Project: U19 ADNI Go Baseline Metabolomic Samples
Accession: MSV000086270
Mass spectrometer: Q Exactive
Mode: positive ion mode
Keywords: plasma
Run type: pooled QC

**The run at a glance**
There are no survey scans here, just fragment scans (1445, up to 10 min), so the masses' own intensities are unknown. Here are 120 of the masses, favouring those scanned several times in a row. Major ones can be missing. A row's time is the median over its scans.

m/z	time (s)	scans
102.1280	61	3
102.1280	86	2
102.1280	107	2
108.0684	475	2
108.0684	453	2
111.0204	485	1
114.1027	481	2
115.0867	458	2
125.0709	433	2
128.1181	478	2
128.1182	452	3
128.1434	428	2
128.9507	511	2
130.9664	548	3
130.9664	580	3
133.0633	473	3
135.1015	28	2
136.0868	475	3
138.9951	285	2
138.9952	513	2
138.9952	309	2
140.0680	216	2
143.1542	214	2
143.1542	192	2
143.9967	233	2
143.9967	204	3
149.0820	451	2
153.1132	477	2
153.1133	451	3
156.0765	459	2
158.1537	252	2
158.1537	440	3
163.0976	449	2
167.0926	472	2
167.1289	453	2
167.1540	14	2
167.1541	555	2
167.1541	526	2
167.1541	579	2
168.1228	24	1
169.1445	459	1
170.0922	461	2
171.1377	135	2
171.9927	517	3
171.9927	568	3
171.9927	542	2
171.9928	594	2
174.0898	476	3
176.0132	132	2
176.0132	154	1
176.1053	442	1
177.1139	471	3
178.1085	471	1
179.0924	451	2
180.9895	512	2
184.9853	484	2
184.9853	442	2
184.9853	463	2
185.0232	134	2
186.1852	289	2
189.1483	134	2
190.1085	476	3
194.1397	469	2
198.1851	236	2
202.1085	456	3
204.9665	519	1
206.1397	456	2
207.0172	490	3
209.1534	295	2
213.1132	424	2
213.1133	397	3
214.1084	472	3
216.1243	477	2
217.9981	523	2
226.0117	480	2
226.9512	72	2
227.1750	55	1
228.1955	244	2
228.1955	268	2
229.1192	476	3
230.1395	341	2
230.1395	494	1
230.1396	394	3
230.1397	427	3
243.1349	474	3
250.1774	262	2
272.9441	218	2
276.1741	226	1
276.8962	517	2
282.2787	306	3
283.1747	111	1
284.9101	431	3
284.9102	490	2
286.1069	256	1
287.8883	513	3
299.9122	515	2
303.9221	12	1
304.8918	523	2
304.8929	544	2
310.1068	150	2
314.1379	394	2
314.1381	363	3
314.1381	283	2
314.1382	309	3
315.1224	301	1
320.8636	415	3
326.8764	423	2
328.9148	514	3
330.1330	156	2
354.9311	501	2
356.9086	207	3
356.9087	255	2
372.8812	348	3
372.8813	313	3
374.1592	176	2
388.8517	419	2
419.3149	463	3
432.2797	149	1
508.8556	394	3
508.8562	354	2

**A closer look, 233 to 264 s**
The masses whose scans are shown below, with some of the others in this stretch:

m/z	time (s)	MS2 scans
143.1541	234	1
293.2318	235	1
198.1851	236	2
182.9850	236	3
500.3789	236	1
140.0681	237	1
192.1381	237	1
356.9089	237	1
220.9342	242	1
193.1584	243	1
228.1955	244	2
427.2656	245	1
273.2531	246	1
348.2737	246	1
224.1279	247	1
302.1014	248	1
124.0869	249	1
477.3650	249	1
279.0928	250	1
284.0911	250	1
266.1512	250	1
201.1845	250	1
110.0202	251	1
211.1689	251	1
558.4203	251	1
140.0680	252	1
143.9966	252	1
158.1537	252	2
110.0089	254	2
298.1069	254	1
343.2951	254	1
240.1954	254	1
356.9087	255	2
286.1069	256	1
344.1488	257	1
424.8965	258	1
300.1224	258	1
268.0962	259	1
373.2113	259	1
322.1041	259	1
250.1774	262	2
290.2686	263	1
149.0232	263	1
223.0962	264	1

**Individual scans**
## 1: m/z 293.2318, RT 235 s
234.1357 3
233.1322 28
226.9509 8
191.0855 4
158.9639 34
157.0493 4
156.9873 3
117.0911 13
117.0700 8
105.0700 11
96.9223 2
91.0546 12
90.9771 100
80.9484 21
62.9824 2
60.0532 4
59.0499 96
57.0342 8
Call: Likely formula C15H32O5 ([M+H]+, ion C15H33O5+). Some main peaks are unassigned, so the spectrum may be mixed.

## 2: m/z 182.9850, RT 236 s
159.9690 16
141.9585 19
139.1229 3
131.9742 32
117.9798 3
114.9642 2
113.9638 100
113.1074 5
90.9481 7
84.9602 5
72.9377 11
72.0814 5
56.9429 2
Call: Likely inorganic or metal-containing ion.

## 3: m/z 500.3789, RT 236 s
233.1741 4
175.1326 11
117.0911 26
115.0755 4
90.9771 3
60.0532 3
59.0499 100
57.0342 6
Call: Likely PPG (8), CC(O)COC(C)COC(C)COC(C)COC(C)COC(C)COC(C)COC(C)CO (C24H50O9, [M+NH4]+).
Peak assignments:
  233.1741: C12H25O4+
  175.1326: C9H19O3+
  117.0911: C6H13O2+
  59.0499: C3H7O+
  57.0342: C3H5O+
Chance of each structure for C24H50O9 [M+NH4]+:
  PPG (8), CC(O)COC(C)COC(C)COC(C)COC(C)COC(C)COC(C)COC(C)CO, p=71%
  CC(O)COC(C)COC(C)COC(C)COCC(C)OCC(C)OCC(C)OCC(C)O, p=6%
  not listed, p=23%

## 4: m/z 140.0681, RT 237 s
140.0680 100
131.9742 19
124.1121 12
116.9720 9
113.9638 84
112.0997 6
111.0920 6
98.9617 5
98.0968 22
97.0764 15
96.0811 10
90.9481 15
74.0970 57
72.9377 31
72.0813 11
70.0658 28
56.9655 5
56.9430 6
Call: Small ions: 72.0813 C4H10N+.

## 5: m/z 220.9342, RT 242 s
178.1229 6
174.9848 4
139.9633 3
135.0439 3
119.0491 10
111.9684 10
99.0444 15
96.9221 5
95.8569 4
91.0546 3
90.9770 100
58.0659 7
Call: Likely inorganic or metal-containing ion.

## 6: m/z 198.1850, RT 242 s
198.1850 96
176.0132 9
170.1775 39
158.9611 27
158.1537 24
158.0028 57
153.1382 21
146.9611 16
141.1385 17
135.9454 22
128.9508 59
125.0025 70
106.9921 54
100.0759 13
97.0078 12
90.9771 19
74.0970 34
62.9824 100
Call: Best ion formula, uncertain: C12H24NO+. This spectrum alone may not be enough to confirm it. Some main peaks are unassigned, so the spectrum may be mixed.

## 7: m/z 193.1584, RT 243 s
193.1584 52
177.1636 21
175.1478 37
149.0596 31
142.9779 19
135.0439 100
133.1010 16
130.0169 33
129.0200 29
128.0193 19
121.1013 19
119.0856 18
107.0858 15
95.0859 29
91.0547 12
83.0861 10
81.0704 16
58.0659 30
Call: Best ion formula, uncertain: C13H21O+. Some main peaks are unassigned, so the spectrum may be mixed.

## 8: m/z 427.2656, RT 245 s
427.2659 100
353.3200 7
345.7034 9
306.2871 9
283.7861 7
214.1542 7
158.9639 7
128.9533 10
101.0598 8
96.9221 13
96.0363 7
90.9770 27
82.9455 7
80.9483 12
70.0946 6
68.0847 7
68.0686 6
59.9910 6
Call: Ion formula C21H40NaO7+; adduct and structure open. This ion alone may not settle the call.

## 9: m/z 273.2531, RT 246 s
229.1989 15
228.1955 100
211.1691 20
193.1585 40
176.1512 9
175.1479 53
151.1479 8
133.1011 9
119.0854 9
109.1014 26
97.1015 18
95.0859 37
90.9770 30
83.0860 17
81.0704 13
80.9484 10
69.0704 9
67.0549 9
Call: Losses from the precursor: C2H7N to 228.1955. Small ions: 151.1479 C11H19+, 97.1015 C7H13+, 83.0860 C6H11+. Tentative formulas, best first: C15H33N2O2+, score 0.23.

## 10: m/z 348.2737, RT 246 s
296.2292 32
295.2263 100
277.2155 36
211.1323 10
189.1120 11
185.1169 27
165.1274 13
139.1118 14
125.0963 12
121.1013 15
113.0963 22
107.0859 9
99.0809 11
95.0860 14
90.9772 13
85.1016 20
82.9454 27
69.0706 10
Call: A weak lead: FA 18:1;O3, C18H34O5, [M+NH4]+.
Peak assignments:
  295.2263: C18H31O3+ (2 H2O + NH3 lost)
  277.2155: C18H29O2+
  189.1120: C9H17O4+ (C9H21NO lost)
  185.1169: C10H17O3+
  165.1274: C11H17O+
  139.1118: C9H15O+
  125.0963: C8H13O+
  121.1013: C9H13+
  113.0963: C7H13O+
  107.0859: C8H11+
  99.0809: C6H11O+
  95.0860: C7H11+
  85.1016: C6H13+
  69.0706: C5H9+

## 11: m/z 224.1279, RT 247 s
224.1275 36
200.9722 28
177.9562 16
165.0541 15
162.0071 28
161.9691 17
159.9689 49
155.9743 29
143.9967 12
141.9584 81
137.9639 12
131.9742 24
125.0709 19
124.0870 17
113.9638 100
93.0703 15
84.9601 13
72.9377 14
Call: Best ion formula, uncertain: C12H18NO3+. This scan alone may not settle the call. Some main peaks are unassigned, so the spectrum may be mixed.

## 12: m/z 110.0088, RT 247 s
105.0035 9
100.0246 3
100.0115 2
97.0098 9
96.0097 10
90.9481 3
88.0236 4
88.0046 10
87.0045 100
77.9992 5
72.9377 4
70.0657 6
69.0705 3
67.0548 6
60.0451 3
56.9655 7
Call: Reads as magnesium adduct ion (MgC3H4NO2+).

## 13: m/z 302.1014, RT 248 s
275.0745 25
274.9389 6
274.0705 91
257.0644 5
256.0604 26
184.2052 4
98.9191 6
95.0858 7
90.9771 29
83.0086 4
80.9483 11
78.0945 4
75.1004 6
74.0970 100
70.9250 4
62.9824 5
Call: Best ion formula, uncertain: C16H16NO5+.

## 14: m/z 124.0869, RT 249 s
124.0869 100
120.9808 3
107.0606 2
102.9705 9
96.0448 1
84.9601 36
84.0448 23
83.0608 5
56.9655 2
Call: Best ion formula, uncertain: C6H10N3+. This spectrum alone may not be enough to confirm it.

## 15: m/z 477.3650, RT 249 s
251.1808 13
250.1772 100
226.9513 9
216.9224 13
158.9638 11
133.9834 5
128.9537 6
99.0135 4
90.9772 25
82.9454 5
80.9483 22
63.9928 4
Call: [2M+Na]+ of C13H25NO2; a weak lead is 13-aminotridec-8-enoic acid, NCCCCC=CCCCCCCC(=O)O or something close to it. This ion alone may not settle the call.
Peak assignments:
  250.1772: C13H25NNaO2+

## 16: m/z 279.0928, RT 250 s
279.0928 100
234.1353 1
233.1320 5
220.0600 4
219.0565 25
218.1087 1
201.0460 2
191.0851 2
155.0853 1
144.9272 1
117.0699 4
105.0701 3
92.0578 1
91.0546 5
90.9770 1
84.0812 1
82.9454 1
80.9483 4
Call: Best ion formula, uncertain: C18H16OP+.

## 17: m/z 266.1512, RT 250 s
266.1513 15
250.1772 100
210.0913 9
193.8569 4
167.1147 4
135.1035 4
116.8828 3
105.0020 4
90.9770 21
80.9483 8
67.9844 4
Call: Elutes with scan 15, and together they fit one molecule, C13H25NO2, as [2M+Na]+ there and [M+K]+ here. So this ion is probably C13H25KNO2+.

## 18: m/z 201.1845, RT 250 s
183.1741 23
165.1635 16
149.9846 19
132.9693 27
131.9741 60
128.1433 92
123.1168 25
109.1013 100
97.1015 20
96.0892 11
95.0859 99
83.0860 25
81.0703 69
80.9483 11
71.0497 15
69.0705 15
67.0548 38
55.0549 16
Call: Likely formula C12H24O2 ([M+H]+, ion C12H25O2+).
Peak assignments:
  183.1741: C12H23O+ (H2O lost)
  165.1635: C12H21+ (2 H2O lost)
  123.1168: C9H15+
  109.1013: C8H13+
  97.1015: C7H13+ (C5H12O2 lost)
  95.0859: C7H11+
  83.0860: C6H11+ (C6H14O2 lost)
  81.0703: C6H9+
  71.0497: C4H7O+ (C8H18O lost)
  69.0705: C5H9+ (C7H16O2 lost)
  67.0548: C5H7+
  55.0549: C4H7+ (C8H18O2 lost)
Chance of each structure for C12H24O2 [M+H]+:
  dodec-6-ene-1,12-diol, OCCCCCC=CCCCCCO, p=13%
  not listed, p=87%

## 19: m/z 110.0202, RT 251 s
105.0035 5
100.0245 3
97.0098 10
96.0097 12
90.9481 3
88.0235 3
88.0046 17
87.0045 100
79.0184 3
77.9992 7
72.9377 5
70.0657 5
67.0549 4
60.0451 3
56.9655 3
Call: Likely inorganic or metal-containing ion. This scan alone may not settle the call.

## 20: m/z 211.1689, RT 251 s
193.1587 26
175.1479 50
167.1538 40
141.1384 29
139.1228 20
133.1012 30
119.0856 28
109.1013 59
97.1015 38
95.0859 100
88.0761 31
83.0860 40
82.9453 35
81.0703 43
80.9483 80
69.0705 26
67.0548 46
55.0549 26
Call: Appears at about the same time as scan 15, and the two masses fit one molecule, C13H25NO2, as [2M+Na]+ there and [M+H-NH3]+ here. Without that clue: A weak lead: FA 13:1;O, C13H24O3, [M+H-H2O]+.
Peak assignments:
  193.1587: C13H21O+ (H2O lost)
  175.1479: C13H19+ (2 H2O lost)
  133.1012: C10H13+
  109.1013: C8H13+ (C5H10O2 lost)
  97.1015: C7H13+ (C6H10O2 lost)
  95.0859: C7H11+ (C6H12O2 lost)
  83.0860: C6H11+ (C7H12O2 lost)
  81.0703: C6H9+ (C7H14O2 lost)
  69.0705: C5H9+ (C8H14O2 lost)
  67.0548: C5H7+ (C8H16O2 lost)
  55.0549: C4H7+ (C9H16O2 lost)

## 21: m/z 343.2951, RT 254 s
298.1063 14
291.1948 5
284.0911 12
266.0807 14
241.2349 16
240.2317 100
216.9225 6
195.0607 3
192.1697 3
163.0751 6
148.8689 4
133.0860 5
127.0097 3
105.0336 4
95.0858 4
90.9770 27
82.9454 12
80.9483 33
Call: Ion formula C19H39N2O3+; adduct and structure open. Some main peaks are unassigned, so the spectrum may be mixed.

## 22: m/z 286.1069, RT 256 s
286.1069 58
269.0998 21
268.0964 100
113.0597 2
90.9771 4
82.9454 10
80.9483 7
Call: Likely Coumarin 343, O=C(O)c1cc2cc3c4c(c2oc1=O)CCCN4CCC3 (C16H15NO4, [M+H]+).
Peak assignments:
  286.1069: C16H16NO4+ precursor
  268.0964: C16H14NO3+ (H2O lost)
Chance of each structure for C16H15NO4 [M+H]+:
  Coumarin 343, O=C(O)c1cc2cc3c4c(c2oc1=O)CCCN4CCC3, p=74%
  not listed, p=26%

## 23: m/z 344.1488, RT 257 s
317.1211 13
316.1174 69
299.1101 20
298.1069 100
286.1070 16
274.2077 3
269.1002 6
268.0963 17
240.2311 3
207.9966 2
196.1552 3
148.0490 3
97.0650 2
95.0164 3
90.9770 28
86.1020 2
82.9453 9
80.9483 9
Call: Likely formula C19H21NO5 ([M+H]+, ion C19H22NO5+).
Peak assignments:
  316.1174: C17H18NO5+ (C2H4 lost)
  298.1069: C17H16NO4+ (C2H6O lost)
  286.1070: C16H16NO4+ (C3H6O lost)
  268.0963: C16H14NO3+ (C3H8O2 lost)

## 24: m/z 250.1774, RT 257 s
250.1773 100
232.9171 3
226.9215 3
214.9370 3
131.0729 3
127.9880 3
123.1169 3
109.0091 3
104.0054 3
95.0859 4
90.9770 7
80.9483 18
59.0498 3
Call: Ion formula C13H25NNaO2+; adduct and structure open. This ion alone may not settle the call.

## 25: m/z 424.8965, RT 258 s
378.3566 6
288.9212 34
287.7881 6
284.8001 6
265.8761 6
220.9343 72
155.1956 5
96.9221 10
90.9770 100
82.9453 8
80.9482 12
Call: Likely inorganic or metal-containing ion. This scan alone may not settle the call.

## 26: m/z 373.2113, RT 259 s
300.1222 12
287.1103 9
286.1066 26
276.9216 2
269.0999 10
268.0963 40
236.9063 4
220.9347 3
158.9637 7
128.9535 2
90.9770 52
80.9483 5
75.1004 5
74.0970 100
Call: Best ion formula, uncertain: C21H29N2O4+. This ion alone may not settle the call.
Peak assignments:
  286.1066: C16H16NO4+ (C5H13N lost)
  74.0970: C4H12N+

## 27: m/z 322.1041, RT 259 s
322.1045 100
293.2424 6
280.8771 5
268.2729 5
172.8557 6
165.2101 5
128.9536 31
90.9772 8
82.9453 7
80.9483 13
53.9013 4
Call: Ion formula C17H17NNaO4+; adduct and structure open. This ion alone may not settle the call.

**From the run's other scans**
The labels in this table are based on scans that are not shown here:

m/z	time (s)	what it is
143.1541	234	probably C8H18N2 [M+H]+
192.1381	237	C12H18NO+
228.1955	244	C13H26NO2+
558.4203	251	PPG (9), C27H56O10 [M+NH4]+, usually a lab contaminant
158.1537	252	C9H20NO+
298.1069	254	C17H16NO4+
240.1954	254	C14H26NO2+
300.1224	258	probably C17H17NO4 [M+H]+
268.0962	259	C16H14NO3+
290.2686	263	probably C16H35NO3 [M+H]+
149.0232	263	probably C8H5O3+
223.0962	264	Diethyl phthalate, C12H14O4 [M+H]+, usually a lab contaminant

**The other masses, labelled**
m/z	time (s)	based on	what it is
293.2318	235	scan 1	probably C15H32O5 [M+H]+ (the spectrum may be mixed)
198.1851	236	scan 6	tentatively C12H24NO+ (the spectrum may be mixed)
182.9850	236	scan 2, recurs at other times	probably an inorganic or metal-containing ion (perhaps background, or a peak's tail)
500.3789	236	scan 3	likely PPG (8), C24H50O9 [M+NH4]+, usually a lab contaminant
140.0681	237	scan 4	unassigned
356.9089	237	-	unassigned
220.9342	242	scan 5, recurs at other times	probably an inorganic or metal-containing ion (perhaps background, or a peak's tail)
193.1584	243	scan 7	tentatively C13H21O+ (the spectrum may be mixed)
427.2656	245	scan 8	probably C21H40NaO7+
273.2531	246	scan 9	unassigned
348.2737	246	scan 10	tentatively FA 18:1;O3, C18H34O5 [M+NH4]+
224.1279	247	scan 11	tentatively C12H18NO3+ (the spectrum may be mixed)
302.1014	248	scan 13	tentatively C16H16NO5+
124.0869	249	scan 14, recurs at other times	tentatively C6H10N3+ (perhaps background, or a peak's tail)
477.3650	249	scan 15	tentatively 13-aminotridec-8-enoic acid or an isomer, C13H25NO2 [2M+Na]+
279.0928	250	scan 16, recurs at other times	tentatively C18H16OP+ (perhaps background, or a peak's tail)
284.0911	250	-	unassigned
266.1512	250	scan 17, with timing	probably [M+K]+ of the molecule that gives 477.3650 (tentatively 13-aminotridec-8-enoic acid or an isomer)
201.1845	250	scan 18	probably C12H24O2 [M+H]+
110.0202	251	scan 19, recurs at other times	probably an inorganic or metal-containing ion (perhaps background, or a peak's tail)
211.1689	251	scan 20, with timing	tentatively FA 13:1;O, C13H24O3 [M+H-H2O]+, though it may just be [M+H-NH3]+ of the molecule that gives 477.3650 (tentatively 13-aminotridec-8-enoic acid or an isomer)
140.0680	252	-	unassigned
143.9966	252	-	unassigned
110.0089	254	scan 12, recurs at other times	probably a magnesium adduct ion (perhaps background, or a peak's tail)
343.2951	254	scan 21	probably C19H39N2O3+ (the spectrum may be mixed)
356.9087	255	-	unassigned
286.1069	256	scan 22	likely Coumarin 343, C16H15NO4 [M+H]+, usually a lab contaminant
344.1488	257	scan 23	probably C19H21NO5 [M+H]+
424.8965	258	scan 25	probably an inorganic or metal-containing ion
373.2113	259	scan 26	tentatively C21H29N2O4+
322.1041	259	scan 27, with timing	probably [M+Na]+ of the molecule that gives 300.1224 (C17H17NO4)
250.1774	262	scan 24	probably C13H25NNaO2+

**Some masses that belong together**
- At 249 s, 2 masses probably come from one molecule, tentatively 13-aminotridec-8-enoic acid or an isomer (C13H25NO2): 477.3650 [2M+Na]+ and 266.1512 [M+K]+.
- At 258 s, 2 masses probably come from one molecule, C17H17NO4: 300.1224 [M+H]+ and 322.1041 [M+Na]+.